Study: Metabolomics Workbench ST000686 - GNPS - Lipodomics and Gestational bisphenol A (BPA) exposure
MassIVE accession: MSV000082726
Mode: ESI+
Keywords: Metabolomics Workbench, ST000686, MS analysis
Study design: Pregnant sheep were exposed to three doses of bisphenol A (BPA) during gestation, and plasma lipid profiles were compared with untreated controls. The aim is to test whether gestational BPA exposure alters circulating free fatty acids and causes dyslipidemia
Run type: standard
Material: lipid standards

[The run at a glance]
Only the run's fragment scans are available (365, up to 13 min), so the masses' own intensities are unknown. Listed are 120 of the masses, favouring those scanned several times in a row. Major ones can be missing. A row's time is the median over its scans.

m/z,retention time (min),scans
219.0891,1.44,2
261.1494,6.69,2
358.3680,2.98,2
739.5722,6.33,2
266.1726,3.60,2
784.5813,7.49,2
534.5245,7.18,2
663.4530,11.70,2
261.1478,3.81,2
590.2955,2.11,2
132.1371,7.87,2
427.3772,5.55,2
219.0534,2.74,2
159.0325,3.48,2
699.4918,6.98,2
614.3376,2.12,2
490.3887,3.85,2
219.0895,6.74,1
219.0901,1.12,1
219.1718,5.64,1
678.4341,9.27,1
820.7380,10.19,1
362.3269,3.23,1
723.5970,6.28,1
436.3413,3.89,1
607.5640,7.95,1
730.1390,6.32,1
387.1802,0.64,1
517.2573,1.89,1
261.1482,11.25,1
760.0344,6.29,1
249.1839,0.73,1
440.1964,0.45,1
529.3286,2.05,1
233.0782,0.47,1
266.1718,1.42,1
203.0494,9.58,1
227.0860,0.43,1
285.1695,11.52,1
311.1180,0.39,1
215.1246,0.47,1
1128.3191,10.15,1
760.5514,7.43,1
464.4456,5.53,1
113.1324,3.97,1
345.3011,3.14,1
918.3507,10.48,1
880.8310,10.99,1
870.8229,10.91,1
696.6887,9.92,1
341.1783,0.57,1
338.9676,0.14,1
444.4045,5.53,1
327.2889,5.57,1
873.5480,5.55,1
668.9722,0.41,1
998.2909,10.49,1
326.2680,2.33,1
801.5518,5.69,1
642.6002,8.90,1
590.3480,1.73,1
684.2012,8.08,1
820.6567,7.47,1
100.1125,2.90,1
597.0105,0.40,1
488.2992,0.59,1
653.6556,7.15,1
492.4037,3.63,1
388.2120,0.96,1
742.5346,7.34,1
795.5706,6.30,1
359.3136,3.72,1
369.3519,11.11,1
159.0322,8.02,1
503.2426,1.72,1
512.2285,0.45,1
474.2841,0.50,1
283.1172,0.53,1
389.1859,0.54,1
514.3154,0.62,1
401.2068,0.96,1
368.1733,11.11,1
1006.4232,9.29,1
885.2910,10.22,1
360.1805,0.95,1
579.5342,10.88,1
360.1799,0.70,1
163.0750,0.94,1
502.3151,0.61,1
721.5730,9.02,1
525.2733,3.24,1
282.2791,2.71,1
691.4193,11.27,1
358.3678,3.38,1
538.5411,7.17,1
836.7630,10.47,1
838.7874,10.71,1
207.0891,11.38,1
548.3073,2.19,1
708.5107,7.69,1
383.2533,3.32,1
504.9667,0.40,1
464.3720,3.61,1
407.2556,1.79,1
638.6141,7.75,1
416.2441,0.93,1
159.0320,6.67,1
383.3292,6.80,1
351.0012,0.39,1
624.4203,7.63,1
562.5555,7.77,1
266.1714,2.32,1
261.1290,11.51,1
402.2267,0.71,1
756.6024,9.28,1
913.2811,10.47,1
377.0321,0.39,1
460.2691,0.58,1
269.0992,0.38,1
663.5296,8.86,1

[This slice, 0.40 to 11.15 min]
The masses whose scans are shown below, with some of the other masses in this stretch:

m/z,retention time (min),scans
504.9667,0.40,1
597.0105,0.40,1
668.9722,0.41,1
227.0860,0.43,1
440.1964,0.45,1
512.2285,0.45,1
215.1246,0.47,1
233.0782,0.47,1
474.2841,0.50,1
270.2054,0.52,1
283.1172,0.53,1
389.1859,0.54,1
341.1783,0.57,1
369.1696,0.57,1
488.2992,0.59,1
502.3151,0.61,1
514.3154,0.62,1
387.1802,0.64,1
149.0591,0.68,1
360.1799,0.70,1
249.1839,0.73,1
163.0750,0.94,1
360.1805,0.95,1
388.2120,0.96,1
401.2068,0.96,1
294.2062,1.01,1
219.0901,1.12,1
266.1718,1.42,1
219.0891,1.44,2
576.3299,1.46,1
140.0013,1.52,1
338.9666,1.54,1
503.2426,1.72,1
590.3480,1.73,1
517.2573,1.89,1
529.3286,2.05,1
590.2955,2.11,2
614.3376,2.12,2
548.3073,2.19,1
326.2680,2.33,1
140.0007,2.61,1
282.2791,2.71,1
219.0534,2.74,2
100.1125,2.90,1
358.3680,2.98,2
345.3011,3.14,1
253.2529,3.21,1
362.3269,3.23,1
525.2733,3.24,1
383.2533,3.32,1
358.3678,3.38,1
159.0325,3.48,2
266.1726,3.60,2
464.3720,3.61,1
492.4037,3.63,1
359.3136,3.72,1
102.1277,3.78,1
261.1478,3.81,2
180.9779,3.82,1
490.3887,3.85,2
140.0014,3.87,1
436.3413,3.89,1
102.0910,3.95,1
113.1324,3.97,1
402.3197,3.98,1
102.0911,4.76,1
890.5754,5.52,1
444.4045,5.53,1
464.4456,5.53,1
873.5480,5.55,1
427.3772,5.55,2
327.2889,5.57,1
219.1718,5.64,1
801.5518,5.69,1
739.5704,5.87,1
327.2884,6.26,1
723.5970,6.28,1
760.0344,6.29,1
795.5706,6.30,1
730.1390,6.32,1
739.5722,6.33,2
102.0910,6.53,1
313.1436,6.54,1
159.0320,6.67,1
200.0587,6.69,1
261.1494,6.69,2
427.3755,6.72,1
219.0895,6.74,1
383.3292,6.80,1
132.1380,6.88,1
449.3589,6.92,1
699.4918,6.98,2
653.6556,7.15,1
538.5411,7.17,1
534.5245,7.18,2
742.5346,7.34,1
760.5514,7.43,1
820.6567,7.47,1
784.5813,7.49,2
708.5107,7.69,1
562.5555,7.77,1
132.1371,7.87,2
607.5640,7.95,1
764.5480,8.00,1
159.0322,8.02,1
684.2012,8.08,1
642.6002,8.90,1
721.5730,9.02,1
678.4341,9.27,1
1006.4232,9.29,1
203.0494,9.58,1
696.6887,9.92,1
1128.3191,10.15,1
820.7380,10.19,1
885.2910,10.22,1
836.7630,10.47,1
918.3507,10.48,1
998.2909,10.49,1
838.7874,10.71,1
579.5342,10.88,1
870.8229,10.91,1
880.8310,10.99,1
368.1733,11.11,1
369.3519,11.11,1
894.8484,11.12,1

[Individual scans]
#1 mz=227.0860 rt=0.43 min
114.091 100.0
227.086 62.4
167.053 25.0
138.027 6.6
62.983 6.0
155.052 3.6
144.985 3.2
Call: Ranked ion formulas (unconfirmed): C10H15N2O2S+ 0.14. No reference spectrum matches.

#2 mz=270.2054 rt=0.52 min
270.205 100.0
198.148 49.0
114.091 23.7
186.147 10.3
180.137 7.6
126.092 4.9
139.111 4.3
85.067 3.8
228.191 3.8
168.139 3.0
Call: Best ion formula, uncertain: C15H28NO3+. Confidence 0.79.
Assigned peaks: m/z 114.091 C6H12NO+; m/z 126.092 C7H12NO+; m/z 139.111 C9H15O+; m/z 168.139 C10H18NO+; m/z 180.137 C11H18NO+ (C4H10O2 lost); m/z 186.147 C10H20NO2+ (C5H8O lost); m/z 198.148 C11H20NO2+ (C4H8O lost); m/z 270.205 C15H28NO3+ precursor

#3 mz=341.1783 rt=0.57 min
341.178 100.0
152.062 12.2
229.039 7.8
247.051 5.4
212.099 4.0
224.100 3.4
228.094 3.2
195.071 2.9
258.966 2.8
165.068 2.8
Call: Formula: undetermined. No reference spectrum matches.

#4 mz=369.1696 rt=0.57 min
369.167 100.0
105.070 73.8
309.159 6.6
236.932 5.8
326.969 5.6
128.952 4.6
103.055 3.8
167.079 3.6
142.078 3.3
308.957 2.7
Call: The ion is C22H25O5+. Another ion of the same compound would help confirm this. Confidence 0.92.
Assigned peaks: m/z 103.055 C8H7+; m/z 105.070 C8H9+; m/z 369.167 C22H25O5+ precursor

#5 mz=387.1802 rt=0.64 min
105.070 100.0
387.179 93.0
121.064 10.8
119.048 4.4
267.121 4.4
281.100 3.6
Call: Likely formula C22H26O6 ([M+H]+, ion C22H27O6+). Confidence 0.90.
Assigned peaks: m/z 105.070 C8H9+; m/z 119.048 C8H7O+; m/z 121.064 C8H9O+; m/z 267.121 C14H19O5+; m/z 387.179 C22H27O6+ precursor
Possible structures for C22H26O6 [M+H]+ (probability): Cc1ccc(C2OC3COC(c4ccc(C)cc4)OC3C(C(O)CO)O2)cc1, p=51%; Cc1ccc(C2OCC(C3OC(c4ccc(C)cc4)OC3C(O)CO)O2)cc1, p=5%; Cc1ccc(C2OCC(C(O)C(O)C3COC(c4ccc(C)cc4)O3)O2)cc1, p=4%; other, p=40%

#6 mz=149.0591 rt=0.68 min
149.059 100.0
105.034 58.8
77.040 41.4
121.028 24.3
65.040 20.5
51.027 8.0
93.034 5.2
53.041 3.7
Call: The ion is C9H9O2+. Confidence 1.00.
Assigned peaks: m/z 77.040 C6H5+ (C3H4O2 lost); m/z 93.034 C6H5O+ (C3H4O lost); m/z 105.034 C7H5O+ (C2H4O lost); m/z 121.028 C7H5O2+ (C2H4 lost); m/z 149.059 C9H9O2+ precursor
Possible structures (probability): 2-Hydroxyethyl benzoate, O=C(OCCO)c1ccccc1 as [M+H-H2O]+, p=39%; 2-phenyl-1,3-dioxolan-2-ol, OC1(c2ccccc2)OCCO1 as [M+H-H2O]+, p=6%; Vinyl benzoate, C=COC(=O)c1ccccc1 as [M+H]+, p=6%; Cinnamic acid, O=C(O)C=Cc1ccccc1 as [M+H]+, p=4%; other, p=45%

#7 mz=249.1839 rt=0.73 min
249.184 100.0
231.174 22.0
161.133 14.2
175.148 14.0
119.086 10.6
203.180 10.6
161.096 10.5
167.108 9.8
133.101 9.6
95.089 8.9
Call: The ion is C16H25O2+. Confidence 1.00.
Assigned peaks: m/z 119.086 C9H11+; m/z 133.101 C10H13+; m/z 161.096 C11H13O+ (C5H12O lost); m/z 161.133 C12H17+ (C4H8O2 lost); m/z 167.108 C10H15O2+ (C6H10 lost); m/z 175.148 C13H19+ (C3H6O2 lost); m/z 203.180 C15H23+ (CH2O2 lost); m/z 231.174 C16H23O+ (H2O lost); m/z 249.184 C16H25O2+ precursor

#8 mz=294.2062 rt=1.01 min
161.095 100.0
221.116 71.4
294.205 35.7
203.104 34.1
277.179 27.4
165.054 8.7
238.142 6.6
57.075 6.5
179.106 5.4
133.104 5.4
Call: The ion is C17H28NO3+. Confidence 1.00.
Assigned peaks: m/z 161.095 C11H13O+; m/z 165.054 C9H9O3+; m/z 179.106 C11H15O2+; m/z 221.116 C13H17O3+ (C4H11N lost); m/z 238.142 C13H20NO3+ (C4H8 lost); m/z 277.179 C17H25O3+ (NH3 lost); m/z 294.205 C17H28NO3+ precursor

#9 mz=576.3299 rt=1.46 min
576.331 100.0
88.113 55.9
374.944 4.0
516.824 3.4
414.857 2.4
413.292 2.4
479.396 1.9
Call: By mass alone: 88.113 C5H14N+. Ranked ion formulas (unconfirmed): C35H46NO6+ 0.21. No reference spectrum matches.

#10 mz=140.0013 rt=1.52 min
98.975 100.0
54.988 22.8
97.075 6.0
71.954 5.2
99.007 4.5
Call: Reads as inorganic or metal-containing ion. Confidence 0.80.

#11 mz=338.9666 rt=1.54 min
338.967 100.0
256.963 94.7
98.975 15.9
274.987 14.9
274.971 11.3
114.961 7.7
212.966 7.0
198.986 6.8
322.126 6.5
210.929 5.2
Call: Reads as inorganic or metal-containing ion. Confidence 0.80.

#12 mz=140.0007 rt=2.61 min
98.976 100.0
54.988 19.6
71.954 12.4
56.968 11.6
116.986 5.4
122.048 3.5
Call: Reads as inorganic or metal-containing ion. Confidence 0.80.

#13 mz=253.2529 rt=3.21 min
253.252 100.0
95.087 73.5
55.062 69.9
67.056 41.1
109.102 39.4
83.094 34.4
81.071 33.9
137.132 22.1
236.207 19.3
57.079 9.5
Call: The ion is C17H33O+. This scan alone may not settle the call.

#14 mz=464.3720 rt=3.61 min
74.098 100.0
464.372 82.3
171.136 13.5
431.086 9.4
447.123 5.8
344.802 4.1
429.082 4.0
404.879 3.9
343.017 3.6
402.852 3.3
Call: Best ion formula, uncertain: C28H50NO4+. Confidence 0.76. Likely class: Steroids and steroid derivatives.
Assigned peaks: m/z 74.098 C4H12N+; m/z 171.136 C10H19O2+; m/z 464.372 C28H50NO4+ precursor

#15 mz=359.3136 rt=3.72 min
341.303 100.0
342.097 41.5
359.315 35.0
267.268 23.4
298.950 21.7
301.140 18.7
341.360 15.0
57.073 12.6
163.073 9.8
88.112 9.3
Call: Probably MG 18:0, C21H42O4, as [M+H]+. Confidence 0.74.
Assigned peaks: m/z 267.268 C18H35O+ (C3H8O3 lost); m/z 341.303 C21H41O3+ (H2O lost); m/z 359.315 C21H43O4+ precursor

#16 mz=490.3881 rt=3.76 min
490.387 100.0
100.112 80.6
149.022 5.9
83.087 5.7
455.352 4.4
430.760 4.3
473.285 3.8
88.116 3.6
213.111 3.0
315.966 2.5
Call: Likely formula C30H51NO4 ([M+H]+, ion C30H52NO4+). Confidence 0.85.
Assigned peaks: m/z 100.112 C6H14N+; m/z 149.022 C8H5O3+; m/z 455.352 C30H47O3+ (H2O + NH3 lost); m/z 490.387 C30H52NO4+ precursor

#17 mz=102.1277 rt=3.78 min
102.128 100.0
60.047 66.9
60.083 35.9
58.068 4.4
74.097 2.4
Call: Best ion formula, uncertain: C6H16N+.

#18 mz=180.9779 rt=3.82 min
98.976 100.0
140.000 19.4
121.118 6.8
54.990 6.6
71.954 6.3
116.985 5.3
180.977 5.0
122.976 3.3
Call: Reads as inorganic or metal-containing ion. Confidence 0.80.

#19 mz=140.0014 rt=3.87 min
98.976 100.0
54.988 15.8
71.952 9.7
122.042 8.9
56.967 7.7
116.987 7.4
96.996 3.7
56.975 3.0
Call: Reads as inorganic or metal-containing ion. Confidence 0.80.

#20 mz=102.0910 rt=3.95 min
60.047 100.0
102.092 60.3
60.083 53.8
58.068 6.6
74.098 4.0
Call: Best ion formula, uncertain: C5H12NO+.

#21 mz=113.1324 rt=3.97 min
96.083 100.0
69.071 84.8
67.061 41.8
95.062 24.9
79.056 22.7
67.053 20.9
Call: Best ion formula, uncertain: C8H17+.

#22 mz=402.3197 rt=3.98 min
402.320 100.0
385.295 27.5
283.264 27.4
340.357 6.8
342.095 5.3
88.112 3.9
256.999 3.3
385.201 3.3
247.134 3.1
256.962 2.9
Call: Best ion formula, uncertain: C22H44NO5+. Confidence 0.69.
Assigned peaks: m/z 88.112 C5H14N+; m/z 283.264 C18H35O2+; m/z 385.295 C22H41O5+ (NH3 lost); m/z 402.320 C22H44NO5+ precursor

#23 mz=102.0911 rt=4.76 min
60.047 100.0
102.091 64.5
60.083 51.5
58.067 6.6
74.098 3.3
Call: Best ion formula, uncertain: C5H12NO+.

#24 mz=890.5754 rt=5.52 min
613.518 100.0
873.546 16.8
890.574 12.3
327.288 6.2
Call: Likely formula C46H81O13P ([M+NH4]+, ion C46H85NO13P+). Confidence 0.99. Likely class: Glycerophospholipids.
Assigned peaks: m/z 327.288 C20H39O3+; m/z 613.518 C40H69O4+; m/z 873.546 C46H82O13P+ (NH3 lost); m/z 890.574 C46H85NO13P+ precursor

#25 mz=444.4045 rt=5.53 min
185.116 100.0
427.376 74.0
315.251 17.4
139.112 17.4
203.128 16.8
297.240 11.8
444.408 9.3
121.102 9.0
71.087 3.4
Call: Likely formula C26H50O4 ([M+NH4]+, ion C26H54NO4+). Confidence 1.00. Likely class: Fatty Acyls.
Assigned peaks: m/z 121.102 C9H13+; m/z 139.112 C9H15O+; m/z 185.116 C10H17O3+; m/z 203.128 C10H19O4+; m/z 315.251 C18H35O4+; m/z 427.376 C26H51O4+ (NH3 lost); m/z 444.408 C26H54NO4+ precursor

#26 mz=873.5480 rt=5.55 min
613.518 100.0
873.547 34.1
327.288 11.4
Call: Appears at about the same time as scan 24, and together they fit one molecule, C46H81O13P, as [M+NH4]+ there and [M+H]+ here. [M+H]+ of PI 37:4, C46H81O13P. Confidence 1.00.
Assigned peaks: m/z 327.288 C20H39O3+; m/z 613.518 C40H69O4+; m/z 873.547 C46H82O13P+ precursor

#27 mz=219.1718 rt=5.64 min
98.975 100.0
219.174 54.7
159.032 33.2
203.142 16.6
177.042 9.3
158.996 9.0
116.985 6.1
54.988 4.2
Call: Best ion formula, uncertain: C15H23O+. This scan alone may not settle the call. Some main peaks are unassigned, so the spectrum may be mixed.

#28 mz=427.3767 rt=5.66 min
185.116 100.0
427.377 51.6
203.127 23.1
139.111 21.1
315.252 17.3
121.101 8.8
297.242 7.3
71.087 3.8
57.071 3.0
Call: Comes out with scan 25, and the two masses fit one molecule, C26H50O4, as [M+NH4]+ there and [M+H]+ here. The ion is then C26H51O4+.
Assigned peaks: m/z 185.116 C10H17O3+; m/z 203.127 C10H19O4+; m/z 297.242 C18H33O3+; m/z 315.252 C18H35O4+; m/z 427.377 C26H51O4+ precursor

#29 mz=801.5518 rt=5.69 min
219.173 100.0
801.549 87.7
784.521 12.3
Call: Tentatively Irganox 3114, CC(C)(C)c1cc(Cn2c(=O)n(Cc3cc(C(C)(C)C)c(O)c(C(C)(C)C)c3)c(=O)n(Cc3cc(C(C)(C)C)c(O)c(C(C)(C)C)c3)c2=O)cc(C(C)(C)C)c1O (C48H69N3O6, [M+NH4]+). Confidence 0.65. Likely class: Benzene and substituted derivatives.
Assigned peaks: m/z 219.173 C15H23O+; m/z 784.521 C48H70N3O6+ (NH3 lost); m/z 801.549 C48H73N4O6+ precursor
Possible structures for C48H69N3O6 [M+NH4]+ (probability): Irganox 3114, CC(C)(C)c1cc(Cn2c(=O)n(Cc3cc(C(C)(C)C)c(O)c(C(C)(C)C)c3)c(=O)n(Cc3cc(C(C)(C)C)c(O)c(C(C)(C)C)c3)c2=O)cc(C(C)(C)C)c1O, p=65%; other, p=35%

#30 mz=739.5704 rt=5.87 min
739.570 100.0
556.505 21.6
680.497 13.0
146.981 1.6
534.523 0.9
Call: Likely formula C40H81N2O6P ([M+Na]+, ion C40H81N2NaO6P+). Confidence 0.88.
Assigned peaks: m/z 680.497 C37H72NNaO6P+ (C3H9N lost); m/z 739.570 C40H81N2NaO6P+ precursor

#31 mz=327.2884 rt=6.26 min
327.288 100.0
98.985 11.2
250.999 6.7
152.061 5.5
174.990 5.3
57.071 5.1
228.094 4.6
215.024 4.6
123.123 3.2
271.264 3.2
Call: By mass alone: 57.071 C4H9+. Formula: undetermined. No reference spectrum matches.

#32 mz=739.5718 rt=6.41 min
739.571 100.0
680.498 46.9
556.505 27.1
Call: Likely formula C40H81N2O6P ([M+Na]+, ion C40H81N2NaO6P+). Confidence 0.89. Likely class: Sphingolipids.
Assigned peaks: m/z 680.498 C37H72NNaO6P+ (C3H9N lost); m/z 739.571 C40H81N2NaO6P+ precursor

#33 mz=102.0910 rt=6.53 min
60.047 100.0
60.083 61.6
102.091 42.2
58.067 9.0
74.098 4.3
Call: Best ion formula, uncertain: C5H12NO+.

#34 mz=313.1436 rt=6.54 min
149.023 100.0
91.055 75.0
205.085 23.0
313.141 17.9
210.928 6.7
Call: [M+H]+ of C19H20O4; probably Benzyl butyl phthalate, CCCCOC(=O)c1ccccc1C(=O)OCc1ccccc1 or a near isomer. Confidence 0.81.
Assigned peaks: m/z 91.055 C7H7+; m/z 149.023 C8H5O3+; m/z 205.085 C12H13O3+; m/z 313.141 C19H21O4+ precursor
Possible structures for C19H20O4 [M+H]+ (probability): Benzyl butyl phthalate, CCCCOC(=O)c1ccccc1C(=O)OCc1ccccc1, p=45%; other, p=55%

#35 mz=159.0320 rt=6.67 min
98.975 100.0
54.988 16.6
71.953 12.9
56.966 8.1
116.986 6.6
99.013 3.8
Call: Reads as inorganic or metal-containing ion. Confidence 0.80.

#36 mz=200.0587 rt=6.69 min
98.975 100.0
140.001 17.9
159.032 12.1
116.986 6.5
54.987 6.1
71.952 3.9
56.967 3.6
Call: Probably not a sample metabolite as such: calcium adduct ion, CaC7H14NO3+. Confidence 0.58.

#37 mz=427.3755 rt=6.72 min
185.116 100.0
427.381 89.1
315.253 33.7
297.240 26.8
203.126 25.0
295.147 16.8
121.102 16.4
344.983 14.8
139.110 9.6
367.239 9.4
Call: Likely formula C26H50O4 ([M+H]+, ion C26H51O4+). Confidence 0.97. Likely class: Fatty Acyls.
Assigned peaks: m/z 121.102 C9H13+; m/z 139.110 C9H15O+; m/z 185.116 C10H17O3+; m/z 203.126 C10H19O4+; m/z 297.240 C18H33O3+; m/z 315.253 C18H35O4+; m/z 427.381 C26H51O4+ precursor

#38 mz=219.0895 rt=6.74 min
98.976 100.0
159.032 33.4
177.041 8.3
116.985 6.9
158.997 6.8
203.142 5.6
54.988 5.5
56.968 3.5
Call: Reads as metal adduct ion. Confidence 0.71.

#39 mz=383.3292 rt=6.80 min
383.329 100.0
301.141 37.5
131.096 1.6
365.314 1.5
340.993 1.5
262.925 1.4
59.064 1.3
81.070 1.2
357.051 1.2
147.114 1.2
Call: Best ion formula, uncertain: C27H43O+. This spectrum alone may not be enough to confirm it.

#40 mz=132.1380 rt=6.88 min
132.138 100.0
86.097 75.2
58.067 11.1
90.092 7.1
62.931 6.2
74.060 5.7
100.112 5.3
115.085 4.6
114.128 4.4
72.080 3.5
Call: Likely formula C7H17NO ([M+H]+, ion C7H18NO+). Confidence 0.91. Likely class: Organonitrogen compounds.
Assigned peaks: m/z 72.080 C4H10N+ (C3H8O lost); m/z 74.060 C3H8NO+ (C4H10 lost); m/z 86.097 C5H12N+ (C2H6O lost); m/z 90.092 C4H12NO+ (C3H6 lost); m/z 100.112 C6H14N+ (CH4O lost); m/z 114.128 C7H16N+ (H2O lost); m/z 132.138 C7H18NO+ precursor

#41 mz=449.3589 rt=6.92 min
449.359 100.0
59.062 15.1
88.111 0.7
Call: The ion is C26H50NaO4+. Another ion of the same compound would help confirm this.

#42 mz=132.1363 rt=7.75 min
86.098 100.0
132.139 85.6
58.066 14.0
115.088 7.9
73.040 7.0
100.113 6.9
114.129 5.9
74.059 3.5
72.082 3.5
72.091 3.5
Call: Likely formula C7H17NO ([M+H]+, ion C7H18NO+). Some main peaks are unassigned, so the spectrum may be mixed.

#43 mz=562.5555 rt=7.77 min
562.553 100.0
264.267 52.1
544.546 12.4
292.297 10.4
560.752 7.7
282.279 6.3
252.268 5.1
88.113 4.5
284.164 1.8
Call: Fragments are those of a ceramide. Mass fits Cer 18:1;O2/19:0, C37H73NO3, as [M+H-H2O]+. Double-bond positions are not determined.
Assigned peaks: m/z 88.113 C5H14N+; m/z 252.268 C17H34N+; m/z 264.267 C18H34N+; m/z 282.279 C18H36NO+; m/z 292.297 C20H38N+; m/z 544.546 C37H70NO+ (H2O lost); m/z 562.553 C37H72NO2+ precursor

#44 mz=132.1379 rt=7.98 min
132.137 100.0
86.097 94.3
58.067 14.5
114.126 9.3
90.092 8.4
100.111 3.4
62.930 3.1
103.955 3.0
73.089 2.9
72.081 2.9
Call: Likely formula C7H17NO ([M+H]+, ion C7H18NO+). Confidence 0.91. Likely class: Organonitrogen compounds.
Assigned peaks: m/z 86.097 C5H12N+ (C2H6O lost); m/z 90.092 C4H12NO+ (C3H6 lost); m/z 114.126 C7H16N+ (H2O lost); m/z 132.137 C7H18NO+ precursor

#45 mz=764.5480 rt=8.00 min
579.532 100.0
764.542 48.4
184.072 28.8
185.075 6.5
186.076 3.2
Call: [M+H]+ of PS 34:0, C40H78NO10P. Confidence 1.00.
Assigned peaks: m/z 184.072 C5H15NO4P+; m/z 579.532 C37H71O4+; m/z 764.542 C40H79NO10P+ precursor

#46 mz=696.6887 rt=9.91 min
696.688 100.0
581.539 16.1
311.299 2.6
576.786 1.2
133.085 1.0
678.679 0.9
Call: Ranked ion formulas (unconfirmed): C44H90NO4+ 0.80. If right, neutral C44H89NO4, [M+H]+. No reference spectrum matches.

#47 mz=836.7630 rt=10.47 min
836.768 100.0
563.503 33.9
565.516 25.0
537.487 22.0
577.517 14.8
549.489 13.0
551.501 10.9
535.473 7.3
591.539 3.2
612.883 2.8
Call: Likely formula C52H98O6 ([M+NH4]+, ion C52H102NO6+). Confidence 0.99.
Assigned peaks: m/z 535.473 C34H63O4+; m/z 537.487 C34H65O4+; m/z 549.489 C35H65O4+; m/z 551.501 C35H67O4+; m/z 563.503 C36H67O4+; m/z 565.516 C36H69O4+; m/z 577.517 C37H69O4+; m/z 836.768 C52H102NO6+ precursor

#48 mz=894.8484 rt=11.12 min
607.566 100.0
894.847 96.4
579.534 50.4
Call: Likely formula C56H108O6 ([M+NH4]+, ion C56H112NO6+). Confidence 0.99.
Assigned peaks: m/z 579.534 C37H71O4+; m/z 607.566 C39H75O4+; m/z 894.847 C56H112NO6+ precursor

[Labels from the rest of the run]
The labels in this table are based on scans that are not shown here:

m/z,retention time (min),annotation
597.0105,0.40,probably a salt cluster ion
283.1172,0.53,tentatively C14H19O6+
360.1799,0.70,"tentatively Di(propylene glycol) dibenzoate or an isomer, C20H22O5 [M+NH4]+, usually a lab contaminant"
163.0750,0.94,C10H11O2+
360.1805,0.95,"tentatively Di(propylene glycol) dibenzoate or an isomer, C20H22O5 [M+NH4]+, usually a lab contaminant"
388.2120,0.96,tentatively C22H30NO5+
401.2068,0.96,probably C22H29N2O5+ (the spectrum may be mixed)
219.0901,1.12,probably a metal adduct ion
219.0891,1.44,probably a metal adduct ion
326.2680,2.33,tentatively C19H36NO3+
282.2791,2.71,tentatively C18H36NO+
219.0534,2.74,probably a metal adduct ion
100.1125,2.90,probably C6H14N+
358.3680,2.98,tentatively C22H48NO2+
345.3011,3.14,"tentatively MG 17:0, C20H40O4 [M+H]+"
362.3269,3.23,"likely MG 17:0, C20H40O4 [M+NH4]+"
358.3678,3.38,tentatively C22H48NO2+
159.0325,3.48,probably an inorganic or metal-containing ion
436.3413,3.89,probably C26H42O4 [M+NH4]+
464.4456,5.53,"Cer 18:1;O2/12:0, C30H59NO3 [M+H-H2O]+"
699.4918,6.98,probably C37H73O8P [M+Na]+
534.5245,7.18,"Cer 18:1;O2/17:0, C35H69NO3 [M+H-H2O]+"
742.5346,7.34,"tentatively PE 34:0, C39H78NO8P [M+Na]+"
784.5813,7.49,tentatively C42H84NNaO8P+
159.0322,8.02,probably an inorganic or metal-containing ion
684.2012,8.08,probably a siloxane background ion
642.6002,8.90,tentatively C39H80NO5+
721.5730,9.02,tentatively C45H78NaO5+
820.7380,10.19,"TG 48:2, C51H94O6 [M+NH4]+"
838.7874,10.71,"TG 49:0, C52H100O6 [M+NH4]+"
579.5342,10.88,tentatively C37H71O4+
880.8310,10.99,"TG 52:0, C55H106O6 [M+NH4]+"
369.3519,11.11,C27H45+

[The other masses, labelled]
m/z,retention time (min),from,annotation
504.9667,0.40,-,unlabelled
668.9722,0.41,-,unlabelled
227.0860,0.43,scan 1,unlabelled
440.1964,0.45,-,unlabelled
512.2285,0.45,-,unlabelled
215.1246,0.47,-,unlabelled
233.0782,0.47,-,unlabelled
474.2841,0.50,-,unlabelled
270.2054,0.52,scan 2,tentatively C15H28NO3+
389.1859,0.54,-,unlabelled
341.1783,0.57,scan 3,unlabelled
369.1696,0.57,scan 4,probably C22H25O5+
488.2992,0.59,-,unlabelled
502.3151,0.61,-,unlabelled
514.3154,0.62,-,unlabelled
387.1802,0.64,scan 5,probably C22H26O6 [M+H]+
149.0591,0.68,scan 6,C9H9O2+
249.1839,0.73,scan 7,C16H25O2+
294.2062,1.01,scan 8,C17H28NO3+
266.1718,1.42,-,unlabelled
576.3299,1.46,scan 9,unlabelled
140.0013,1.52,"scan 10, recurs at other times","probably an inorganic or metal-containing ion (perhaps background, or a peak's tail)"
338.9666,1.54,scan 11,probably an inorganic or metal-containing ion
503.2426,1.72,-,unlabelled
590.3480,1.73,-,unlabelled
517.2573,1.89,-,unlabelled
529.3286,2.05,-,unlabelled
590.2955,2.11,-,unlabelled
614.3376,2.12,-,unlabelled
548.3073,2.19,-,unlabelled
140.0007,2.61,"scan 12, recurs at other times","probably an inorganic or metal-containing ion (perhaps background, or a peak's tail)"
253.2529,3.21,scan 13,probably C17H33O+
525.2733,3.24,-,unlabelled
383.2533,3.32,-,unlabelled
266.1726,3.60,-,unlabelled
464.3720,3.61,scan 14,tentatively C28H50NO4+
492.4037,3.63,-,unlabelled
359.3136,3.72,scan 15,"likely MG 18:0, C21H42O4 [M+H]+"
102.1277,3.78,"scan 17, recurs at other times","tentatively C6H16N+ (perhaps background, or a peak's tail)"
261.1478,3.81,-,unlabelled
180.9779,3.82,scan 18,probably an inorganic or metal-containing ion
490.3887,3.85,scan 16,probably C30H51NO4 [M+H]+
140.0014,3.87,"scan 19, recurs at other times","probably an inorganic or metal-containing ion (perhaps background, or a peak's tail)"
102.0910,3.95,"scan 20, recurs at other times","tentatively C5H12NO+ (perhaps background, or a peak's tail)"
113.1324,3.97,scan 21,tentatively C8H17+
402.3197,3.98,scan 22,tentatively C22H44NO5+
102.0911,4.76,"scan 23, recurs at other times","tentatively C5H12NO+ (perhaps background, or a peak's tail)"
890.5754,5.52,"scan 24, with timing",probably [M+NH4]+ of the molecule that gives 873.5480 (PI 37:4)
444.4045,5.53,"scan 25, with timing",probably [M+NH4]+ of the molecule that gives 427.3772 (C26H50O4)
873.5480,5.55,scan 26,"PI 37:4, C46H81O13P [M+H]+"
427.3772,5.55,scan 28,probably C26H50O4 [M+H]+
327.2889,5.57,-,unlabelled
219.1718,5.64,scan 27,tentatively C15H23O+ (the spectrum may be mixed)
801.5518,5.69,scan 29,"tentatively Irganox 3114, C48H69N3O6 [M+NH4]+, usually a lab contaminant"
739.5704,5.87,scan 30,probably C40H81N2O6P [M+Na]+
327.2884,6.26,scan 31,unlabelled
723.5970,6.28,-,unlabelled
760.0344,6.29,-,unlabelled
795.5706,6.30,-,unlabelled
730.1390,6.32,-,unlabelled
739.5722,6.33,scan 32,probably C40H81N2O6P [M+Na]+
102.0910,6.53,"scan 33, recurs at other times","tentatively C5H12NO+ (perhaps background, or a peak's tail)"
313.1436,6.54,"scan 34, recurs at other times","likely Benzyl butyl phthalate or an isomer, C19H20O4 [M+H]+, usually a lab contaminant (perhaps background, or a peak's tail)"
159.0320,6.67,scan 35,probably an inorganic or metal-containing ion
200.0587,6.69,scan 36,probably a calcium adduct ion
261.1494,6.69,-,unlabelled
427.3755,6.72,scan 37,probably C26H50O4 [M+H]+
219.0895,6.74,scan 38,probably a metal adduct ion
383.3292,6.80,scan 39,tentatively C27H43O+
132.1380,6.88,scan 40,probably C7H17NO [M+H]+
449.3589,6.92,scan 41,probably C26H50NaO4+
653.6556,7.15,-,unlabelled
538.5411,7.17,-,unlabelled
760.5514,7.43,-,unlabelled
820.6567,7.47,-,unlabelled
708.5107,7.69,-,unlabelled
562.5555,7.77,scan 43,"Cer 18:1;O2/19:0, C37H73NO3 [M+H-H2O]+"
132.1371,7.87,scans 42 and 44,probably C7H17NO [M+H]+ (the spectrum may be mixed)
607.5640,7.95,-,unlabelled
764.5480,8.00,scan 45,"PS 34:0, C40H78NO10P [M+H]+"
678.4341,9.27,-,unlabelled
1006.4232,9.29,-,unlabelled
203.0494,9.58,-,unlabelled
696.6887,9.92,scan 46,unlabelled
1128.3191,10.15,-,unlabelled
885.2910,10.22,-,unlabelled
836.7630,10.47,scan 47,probably C52H98O6 [M+NH4]+
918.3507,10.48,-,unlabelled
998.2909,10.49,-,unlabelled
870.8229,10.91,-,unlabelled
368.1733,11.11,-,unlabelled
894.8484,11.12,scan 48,probably C56H108O6 [M+NH4]+

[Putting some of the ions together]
- At 5.55 min, 2 masses probably come from one molecule, PI 37:4 (C46H81O13P): 873.5480 [M+H]+ and 890.5754 [M+NH4]+.
- At 5.55 min, 2 masses probably come from one molecule, C26H50O4: 427.3772 [M+H]+ and 444.4045 [M+NH4]+.